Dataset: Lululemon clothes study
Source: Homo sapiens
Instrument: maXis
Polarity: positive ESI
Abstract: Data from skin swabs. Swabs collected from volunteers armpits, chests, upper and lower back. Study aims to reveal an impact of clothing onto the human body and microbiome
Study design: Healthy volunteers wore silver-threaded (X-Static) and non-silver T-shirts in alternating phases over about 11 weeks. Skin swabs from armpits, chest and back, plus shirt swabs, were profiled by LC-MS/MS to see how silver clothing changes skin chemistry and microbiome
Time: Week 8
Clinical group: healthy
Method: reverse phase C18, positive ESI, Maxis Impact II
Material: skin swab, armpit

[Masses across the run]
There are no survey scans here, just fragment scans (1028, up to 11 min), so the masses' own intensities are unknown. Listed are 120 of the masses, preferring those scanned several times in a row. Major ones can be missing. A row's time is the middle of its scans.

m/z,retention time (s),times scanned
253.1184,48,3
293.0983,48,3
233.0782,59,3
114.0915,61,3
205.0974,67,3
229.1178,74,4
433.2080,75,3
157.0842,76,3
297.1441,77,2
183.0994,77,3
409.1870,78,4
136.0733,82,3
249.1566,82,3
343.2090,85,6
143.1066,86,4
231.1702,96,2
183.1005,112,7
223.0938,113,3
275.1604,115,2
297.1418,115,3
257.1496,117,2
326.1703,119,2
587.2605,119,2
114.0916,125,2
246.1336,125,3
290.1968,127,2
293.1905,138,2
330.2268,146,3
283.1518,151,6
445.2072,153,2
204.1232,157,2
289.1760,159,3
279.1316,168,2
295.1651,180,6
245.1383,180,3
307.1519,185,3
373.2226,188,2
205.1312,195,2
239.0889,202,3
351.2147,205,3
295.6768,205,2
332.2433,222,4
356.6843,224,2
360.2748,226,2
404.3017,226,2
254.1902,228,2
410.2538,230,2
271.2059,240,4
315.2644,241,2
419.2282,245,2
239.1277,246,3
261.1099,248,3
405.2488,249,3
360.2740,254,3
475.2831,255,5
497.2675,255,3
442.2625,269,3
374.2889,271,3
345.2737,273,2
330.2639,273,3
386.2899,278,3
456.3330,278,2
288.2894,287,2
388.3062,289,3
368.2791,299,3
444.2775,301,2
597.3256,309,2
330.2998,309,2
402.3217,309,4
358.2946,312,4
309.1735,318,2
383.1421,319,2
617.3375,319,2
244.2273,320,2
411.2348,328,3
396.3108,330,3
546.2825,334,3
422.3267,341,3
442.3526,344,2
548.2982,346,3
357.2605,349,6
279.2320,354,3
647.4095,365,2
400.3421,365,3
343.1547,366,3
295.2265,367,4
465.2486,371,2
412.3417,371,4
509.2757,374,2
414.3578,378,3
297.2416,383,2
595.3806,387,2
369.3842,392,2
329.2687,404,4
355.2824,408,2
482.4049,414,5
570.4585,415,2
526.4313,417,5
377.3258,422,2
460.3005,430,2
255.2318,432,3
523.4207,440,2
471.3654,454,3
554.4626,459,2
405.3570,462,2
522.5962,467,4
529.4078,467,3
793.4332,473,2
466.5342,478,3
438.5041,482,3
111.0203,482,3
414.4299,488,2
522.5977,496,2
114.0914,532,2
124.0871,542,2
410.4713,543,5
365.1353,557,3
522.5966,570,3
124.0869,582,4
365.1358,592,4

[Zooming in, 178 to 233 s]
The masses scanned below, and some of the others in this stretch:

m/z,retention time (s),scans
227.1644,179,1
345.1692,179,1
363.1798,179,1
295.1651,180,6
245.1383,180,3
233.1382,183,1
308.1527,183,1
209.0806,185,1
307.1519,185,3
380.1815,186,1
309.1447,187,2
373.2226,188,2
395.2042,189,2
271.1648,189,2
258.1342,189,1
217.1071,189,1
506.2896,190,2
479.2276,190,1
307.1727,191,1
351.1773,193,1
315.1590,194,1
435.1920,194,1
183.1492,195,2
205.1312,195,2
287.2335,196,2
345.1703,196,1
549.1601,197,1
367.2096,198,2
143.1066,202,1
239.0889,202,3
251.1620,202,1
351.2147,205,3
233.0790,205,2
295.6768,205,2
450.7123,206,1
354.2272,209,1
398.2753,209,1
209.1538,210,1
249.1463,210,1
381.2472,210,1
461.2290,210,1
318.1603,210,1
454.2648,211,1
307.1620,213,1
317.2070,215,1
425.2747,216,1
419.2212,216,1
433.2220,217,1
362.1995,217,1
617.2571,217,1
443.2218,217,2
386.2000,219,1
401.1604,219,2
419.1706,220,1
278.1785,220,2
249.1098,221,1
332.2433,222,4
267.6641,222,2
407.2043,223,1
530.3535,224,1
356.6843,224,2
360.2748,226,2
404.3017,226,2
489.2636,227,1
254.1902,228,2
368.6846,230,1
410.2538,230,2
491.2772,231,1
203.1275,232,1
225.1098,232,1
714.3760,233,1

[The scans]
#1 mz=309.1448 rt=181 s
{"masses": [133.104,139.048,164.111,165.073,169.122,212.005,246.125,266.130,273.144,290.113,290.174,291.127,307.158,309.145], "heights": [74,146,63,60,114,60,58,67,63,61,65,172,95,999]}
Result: Best ion formula, uncertain: C15H21N2O5+. This scan alone may not settle the call.

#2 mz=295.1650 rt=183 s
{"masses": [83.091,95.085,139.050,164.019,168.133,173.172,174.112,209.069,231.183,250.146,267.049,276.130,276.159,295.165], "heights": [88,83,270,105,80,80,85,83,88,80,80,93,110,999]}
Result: Composition C15H23N2O4+; not identified further. This scan alone may not settle the call.

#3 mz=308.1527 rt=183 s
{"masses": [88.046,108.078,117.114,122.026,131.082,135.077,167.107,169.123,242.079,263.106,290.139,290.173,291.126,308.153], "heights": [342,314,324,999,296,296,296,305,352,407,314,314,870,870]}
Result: Neutral losses: NH3 to 291.126. By mass alone: 117.114 C4H13N4+.

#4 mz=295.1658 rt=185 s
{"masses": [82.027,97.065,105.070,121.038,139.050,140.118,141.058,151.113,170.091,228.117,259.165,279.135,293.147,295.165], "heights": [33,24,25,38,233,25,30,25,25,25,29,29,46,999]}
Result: Ion C15H23N2O4+, likely [M+H]+ of C15H22N2O4; structure open. This scan alone may not settle the call. (p = 0.81).
Peak assignments: 82.027 C4H4NO+; 97.065 C6H9O+; 105.070 C8H9+; 139.050 C6H7N2O2+; 151.113 C10H15O+; 279.135 C14H19N2O4+ (CH4 lost); 295.165 C15H23N2O4+ precursor

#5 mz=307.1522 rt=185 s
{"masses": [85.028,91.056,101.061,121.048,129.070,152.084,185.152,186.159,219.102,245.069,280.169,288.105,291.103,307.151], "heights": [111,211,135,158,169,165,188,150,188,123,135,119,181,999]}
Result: Best ion formula, uncertain: C17H23O5+. This scan alone may not settle the call.

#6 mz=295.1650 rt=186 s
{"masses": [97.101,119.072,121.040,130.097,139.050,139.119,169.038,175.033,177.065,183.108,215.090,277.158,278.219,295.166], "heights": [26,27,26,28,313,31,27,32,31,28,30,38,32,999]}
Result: Ion C15H23N2O4+, likely [M+H]+ of C15H22N2O4; structure open. This scan alone may not settle the call. (p = 0.82).
Peak assignments: 97.101 C7H13+; 121.040 C6H5N2O+; 139.050 C6H7N2O2+; 177.065 C9H9N2O2+; 277.158 C15H21N2O3+ (H2O lost); 295.166 C15H23N2O4+ precursor

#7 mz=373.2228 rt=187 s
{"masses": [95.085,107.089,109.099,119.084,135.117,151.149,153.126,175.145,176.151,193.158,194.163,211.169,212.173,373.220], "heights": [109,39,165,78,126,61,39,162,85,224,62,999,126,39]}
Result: Tentatively CC1=C(CCC(C)OC2OC(CO)C(O)C(O)C2O)C(C)(C)CC(=O)C1 or a related isomer (C19H32O7, [M+H]+). (p = 0.54). Class: Fatty Acyls.
Peak assignments: 95.085 C7H11+; 109.099 C8H13+; 119.084 C9H11+; 135.117 C10H15+; 151.149 C11H19+; 193.158 C13H21O+; 211.169 C13H23O2+; 373.220 C19H33O7+ precursor

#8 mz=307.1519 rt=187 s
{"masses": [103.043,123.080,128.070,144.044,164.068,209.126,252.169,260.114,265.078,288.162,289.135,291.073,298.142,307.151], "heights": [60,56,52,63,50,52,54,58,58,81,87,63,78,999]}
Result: Best ion formula, uncertain: C17H23O5+. This scan alone may not settle the call.

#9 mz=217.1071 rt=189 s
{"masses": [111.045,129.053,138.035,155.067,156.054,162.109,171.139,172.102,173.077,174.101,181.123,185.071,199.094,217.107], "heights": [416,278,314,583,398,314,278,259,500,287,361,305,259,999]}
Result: Best ion formula, uncertain: C10H17O5+. This ion alone may not settle the call. Some main peaks are unassigned, so the spectrum may be mixed.

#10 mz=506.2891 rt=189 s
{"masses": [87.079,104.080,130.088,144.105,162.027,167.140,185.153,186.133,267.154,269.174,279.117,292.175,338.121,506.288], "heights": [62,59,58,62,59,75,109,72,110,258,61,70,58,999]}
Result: By mass alone: 104.080 C3H10N3O+.

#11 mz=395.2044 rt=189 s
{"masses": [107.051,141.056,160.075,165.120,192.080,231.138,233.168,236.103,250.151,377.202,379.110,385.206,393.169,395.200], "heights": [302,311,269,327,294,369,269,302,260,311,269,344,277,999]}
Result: Comes out with scan 7, and the two masses fit one molecule, C19H32O7, as [M+H]+ there and [M+Na]+ here. The ion is then C19H32NaO7+.

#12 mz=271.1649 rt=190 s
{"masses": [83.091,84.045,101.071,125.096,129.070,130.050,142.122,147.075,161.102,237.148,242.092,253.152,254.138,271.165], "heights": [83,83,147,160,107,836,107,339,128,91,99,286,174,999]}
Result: Ion C13H23N2O4+, likely [M+H]+ of C13H22N2O4; structure open. (p = 0.89). Class: Carboxylic acids and derivatives.
Peak assignments: 84.045 C4H6NO+; 101.071 C4H9N2O+; 125.096 C8H13O+; 129.070 C10H9+; 130.050 C5H8NO3+; 142.122 C8H16NO+; 147.075 C5H11N2O3+; 254.138 C13H20NO4+ (NH3 lost); 271.165 C13H23N2O4+ precursor

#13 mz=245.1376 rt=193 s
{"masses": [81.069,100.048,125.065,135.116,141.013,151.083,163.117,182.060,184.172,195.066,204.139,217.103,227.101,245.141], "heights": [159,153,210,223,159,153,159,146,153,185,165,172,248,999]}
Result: Best ion formula, uncertain: C12H21O5+. This scan alone may not settle the call. Some main peaks are unassigned, so the spectrum may be mixed.

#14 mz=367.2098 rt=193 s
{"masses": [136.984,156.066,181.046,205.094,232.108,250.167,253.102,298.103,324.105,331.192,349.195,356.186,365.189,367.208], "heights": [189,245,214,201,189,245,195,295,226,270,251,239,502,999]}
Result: Best ion formula, uncertain: C18H32NaO6+. This ion alone may not settle the call.

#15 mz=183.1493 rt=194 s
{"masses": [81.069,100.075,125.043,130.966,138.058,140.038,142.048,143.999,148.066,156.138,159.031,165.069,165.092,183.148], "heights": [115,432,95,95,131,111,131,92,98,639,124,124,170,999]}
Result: Best ion formula, uncertain: C10H19N2O+.

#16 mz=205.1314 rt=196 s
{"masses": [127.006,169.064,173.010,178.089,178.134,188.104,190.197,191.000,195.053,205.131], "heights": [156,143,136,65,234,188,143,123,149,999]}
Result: Best ion formula, uncertain: C10H18N2NaO+. This scan alone may not settle the call.

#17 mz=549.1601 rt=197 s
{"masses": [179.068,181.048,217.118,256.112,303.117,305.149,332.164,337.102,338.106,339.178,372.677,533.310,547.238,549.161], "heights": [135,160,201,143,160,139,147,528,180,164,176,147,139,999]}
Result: Best ion formula, uncertain: C24H30NaO13+. This ion alone may not settle the call. (p = 0.82).
Peak assignments: 179.068 C8H12NaO3+; 217.118 C12H18NaO2+; 305.149 C19H22NaO2+; 337.102 C18H18NaO5+; 549.161 C24H30NaO13+ precursor

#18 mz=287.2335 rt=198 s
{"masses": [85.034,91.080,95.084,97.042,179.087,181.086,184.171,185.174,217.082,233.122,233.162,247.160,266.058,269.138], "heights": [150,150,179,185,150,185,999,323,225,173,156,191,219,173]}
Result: Composition C15H31N2O3+; not identified further. This scan alone may not settle the call. Some main peaks are unassigned, so the spectrum may be mixed.

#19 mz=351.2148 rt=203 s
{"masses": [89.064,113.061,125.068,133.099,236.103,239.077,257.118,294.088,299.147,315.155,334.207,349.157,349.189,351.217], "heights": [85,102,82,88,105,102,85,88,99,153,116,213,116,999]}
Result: Best ion formula, uncertain: C20H31O5+. This scan alone may not settle the call.

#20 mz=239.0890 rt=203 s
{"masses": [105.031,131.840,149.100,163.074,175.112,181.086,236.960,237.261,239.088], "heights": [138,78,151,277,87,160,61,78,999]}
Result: Best ion formula, uncertain: C10H16NaO5+. This ion alone may not settle the call. (p = 0.78).
Peak assignments: 105.031 C5H6NaO+; 181.086 C10H13O3+; 239.088 C10H16NaO5+ precursor

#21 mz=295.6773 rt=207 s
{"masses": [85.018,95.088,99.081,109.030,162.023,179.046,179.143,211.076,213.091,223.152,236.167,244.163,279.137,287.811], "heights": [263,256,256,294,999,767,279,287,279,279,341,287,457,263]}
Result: Not annotated.

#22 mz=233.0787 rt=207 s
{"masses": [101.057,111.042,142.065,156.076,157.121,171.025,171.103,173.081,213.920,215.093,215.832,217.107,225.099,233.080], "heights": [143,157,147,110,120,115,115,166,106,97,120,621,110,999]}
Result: Best ion formula, uncertain: C11H14NaO4+. This ion alone may not settle the call.

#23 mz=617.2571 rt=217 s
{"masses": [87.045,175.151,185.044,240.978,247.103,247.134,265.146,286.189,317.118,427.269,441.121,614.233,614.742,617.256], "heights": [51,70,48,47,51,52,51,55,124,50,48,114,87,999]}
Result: Best ion formula, uncertain: C30H42NaO12+. (p = 0.58).
Peak assignments: 87.045 C4H7O2+; 247.134 C15H19O3+; 265.146 C15H21O4+; 441.121 C21H22NaO9+; 617.256 C30H42NaO12+ precursor

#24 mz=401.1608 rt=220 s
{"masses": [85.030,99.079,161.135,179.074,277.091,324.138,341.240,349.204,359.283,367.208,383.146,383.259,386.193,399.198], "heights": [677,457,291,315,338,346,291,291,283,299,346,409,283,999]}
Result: Best ion formula, uncertain: C22H25O7+. This scan alone may not settle the call. Some main peaks are unassigned, so the spectrum may be mixed.

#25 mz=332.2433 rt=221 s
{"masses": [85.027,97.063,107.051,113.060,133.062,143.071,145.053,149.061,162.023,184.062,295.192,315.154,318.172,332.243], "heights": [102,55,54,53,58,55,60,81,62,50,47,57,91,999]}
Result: Best ion formula, uncertain: C17H34NO5+. This scan alone may not settle the call.

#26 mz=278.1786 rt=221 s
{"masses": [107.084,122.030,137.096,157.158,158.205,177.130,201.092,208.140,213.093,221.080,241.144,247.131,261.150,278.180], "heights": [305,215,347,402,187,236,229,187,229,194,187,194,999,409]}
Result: Composition C13H28NO3S+; not identified further. This scan alone may not settle the call.

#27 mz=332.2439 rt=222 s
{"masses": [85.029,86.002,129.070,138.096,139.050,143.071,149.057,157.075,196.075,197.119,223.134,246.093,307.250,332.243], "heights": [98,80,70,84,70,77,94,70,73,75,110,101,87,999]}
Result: Composition C17H34NO5+; not identified further. This scan alone may not settle the call.

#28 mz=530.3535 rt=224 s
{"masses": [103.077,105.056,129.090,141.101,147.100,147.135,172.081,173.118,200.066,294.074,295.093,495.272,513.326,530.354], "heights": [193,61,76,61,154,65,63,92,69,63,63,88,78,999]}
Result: Neutral losses: NH3 to 513.326.

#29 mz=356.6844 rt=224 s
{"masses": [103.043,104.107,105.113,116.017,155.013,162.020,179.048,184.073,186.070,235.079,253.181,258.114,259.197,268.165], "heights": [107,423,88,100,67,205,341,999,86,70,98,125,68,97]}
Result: By mass alone: 104.107 C5H14NO+. Often a marker: 104.107 (choline); isomers are possible.

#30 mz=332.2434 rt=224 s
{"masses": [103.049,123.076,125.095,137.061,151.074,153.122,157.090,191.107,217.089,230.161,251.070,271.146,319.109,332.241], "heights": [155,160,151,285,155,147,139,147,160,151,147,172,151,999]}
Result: Best ion formula, uncertain: C17H34NO5+. This scan alone may not settle the call.

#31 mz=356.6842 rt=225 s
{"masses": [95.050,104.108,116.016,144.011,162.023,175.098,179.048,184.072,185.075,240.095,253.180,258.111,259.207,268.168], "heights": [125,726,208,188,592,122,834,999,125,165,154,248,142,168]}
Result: By mass alone: 104.108 C5H14NO+. Often a marker: 104.108 (choline); isomers are possible.

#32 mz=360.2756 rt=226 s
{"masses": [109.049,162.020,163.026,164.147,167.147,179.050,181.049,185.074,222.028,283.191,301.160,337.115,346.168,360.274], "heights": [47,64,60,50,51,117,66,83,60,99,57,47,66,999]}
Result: Composition C19H38NO5+; not identified further. This scan alone may not settle the call.

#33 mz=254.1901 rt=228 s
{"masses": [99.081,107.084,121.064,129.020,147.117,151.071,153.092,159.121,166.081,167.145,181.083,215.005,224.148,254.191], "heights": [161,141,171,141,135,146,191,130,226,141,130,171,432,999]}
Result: Best ion formula, uncertain: C18H24N+. This scan alone may not settle the call. Some main peaks are unassigned, so the spectrum may be mixed.

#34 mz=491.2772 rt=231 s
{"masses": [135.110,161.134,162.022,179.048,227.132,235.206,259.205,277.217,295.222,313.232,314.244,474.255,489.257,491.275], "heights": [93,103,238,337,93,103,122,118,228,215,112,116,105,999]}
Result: Neutral losses: NH3 to 474.255.

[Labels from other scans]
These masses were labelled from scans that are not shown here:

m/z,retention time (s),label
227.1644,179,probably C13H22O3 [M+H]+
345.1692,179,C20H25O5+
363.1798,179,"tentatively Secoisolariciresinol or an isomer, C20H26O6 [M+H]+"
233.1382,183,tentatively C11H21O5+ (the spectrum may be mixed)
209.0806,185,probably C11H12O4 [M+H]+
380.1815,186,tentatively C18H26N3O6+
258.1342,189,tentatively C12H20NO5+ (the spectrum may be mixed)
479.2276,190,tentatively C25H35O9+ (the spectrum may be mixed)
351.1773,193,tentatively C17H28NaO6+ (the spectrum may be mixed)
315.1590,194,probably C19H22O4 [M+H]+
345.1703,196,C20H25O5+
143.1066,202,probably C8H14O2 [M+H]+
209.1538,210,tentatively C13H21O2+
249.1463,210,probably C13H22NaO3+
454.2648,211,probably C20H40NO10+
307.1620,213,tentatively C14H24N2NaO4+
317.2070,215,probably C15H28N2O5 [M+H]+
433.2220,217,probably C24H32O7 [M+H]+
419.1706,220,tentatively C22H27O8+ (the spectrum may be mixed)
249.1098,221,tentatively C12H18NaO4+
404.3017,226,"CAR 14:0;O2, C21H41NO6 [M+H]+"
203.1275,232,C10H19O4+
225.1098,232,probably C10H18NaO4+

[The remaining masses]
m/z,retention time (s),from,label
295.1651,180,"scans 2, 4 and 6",probably C15H22N2O4 [M+H]+
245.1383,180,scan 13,tentatively C12H21O5+ (the spectrum may be mixed)
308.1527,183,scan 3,unlabelled
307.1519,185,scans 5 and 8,tentatively C17H23O5+
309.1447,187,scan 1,tentatively C15H21N2O5+
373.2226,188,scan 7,"tentatively CC1=C(CCC(C)OC2OC(CO)C(O)C(O)C2O)C(C)(C)CC(=O)C1 or an isomer, C19H32O7 [M+H]+"
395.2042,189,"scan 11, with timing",probably [M+Na]+ of the molecule that gives 373.2226 (C19H32O7)
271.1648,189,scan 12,probably C13H22N2O4 [M+H]+
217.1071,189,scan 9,tentatively C10H17O5+ (the spectrum may be mixed)
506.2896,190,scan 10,unlabelled
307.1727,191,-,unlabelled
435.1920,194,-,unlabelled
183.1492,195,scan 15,tentatively C10H19N2O+
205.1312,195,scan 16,tentatively C10H18N2NaO+
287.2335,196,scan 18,probably C15H31N2O3+ (the spectrum may be mixed)
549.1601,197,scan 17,tentatively C24H30NaO13+
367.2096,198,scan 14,tentatively C18H32NaO6+
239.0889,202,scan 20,tentatively C10H16NaO5+
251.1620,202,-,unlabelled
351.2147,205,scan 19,tentatively C20H31O5+
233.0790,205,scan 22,tentatively C11H14NaO4+
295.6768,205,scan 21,unlabelled
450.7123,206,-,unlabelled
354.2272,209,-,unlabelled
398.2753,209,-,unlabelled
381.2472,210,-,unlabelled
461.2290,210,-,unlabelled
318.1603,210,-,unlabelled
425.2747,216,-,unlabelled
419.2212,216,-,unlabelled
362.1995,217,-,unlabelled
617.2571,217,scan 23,tentatively C30H42NaO12+
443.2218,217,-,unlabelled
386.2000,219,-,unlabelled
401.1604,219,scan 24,tentatively C22H25O7+ (the spectrum may be mixed)
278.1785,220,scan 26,probably C13H28NO3S+
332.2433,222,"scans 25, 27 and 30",tentatively C17H34NO5+
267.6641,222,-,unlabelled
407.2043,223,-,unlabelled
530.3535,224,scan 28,unlabelled
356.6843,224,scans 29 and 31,unlabelled
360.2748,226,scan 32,probably C19H38NO5+
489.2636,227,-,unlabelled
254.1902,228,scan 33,tentatively C18H24N+ (the spectrum may be mixed)
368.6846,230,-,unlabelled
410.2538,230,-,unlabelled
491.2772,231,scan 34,unlabelled
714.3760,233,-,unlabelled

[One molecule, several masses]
- At 188 s, 2 masses probably come from one molecule, tentatively CC1=C(CCC(C)OC2OC(CO)C(O)C(O)C2O)C(C)(C)CC(=O)C1 or an isomer (C19H32O7): 373.2226 [M+H]+ and 395.2042 [M+Na]+.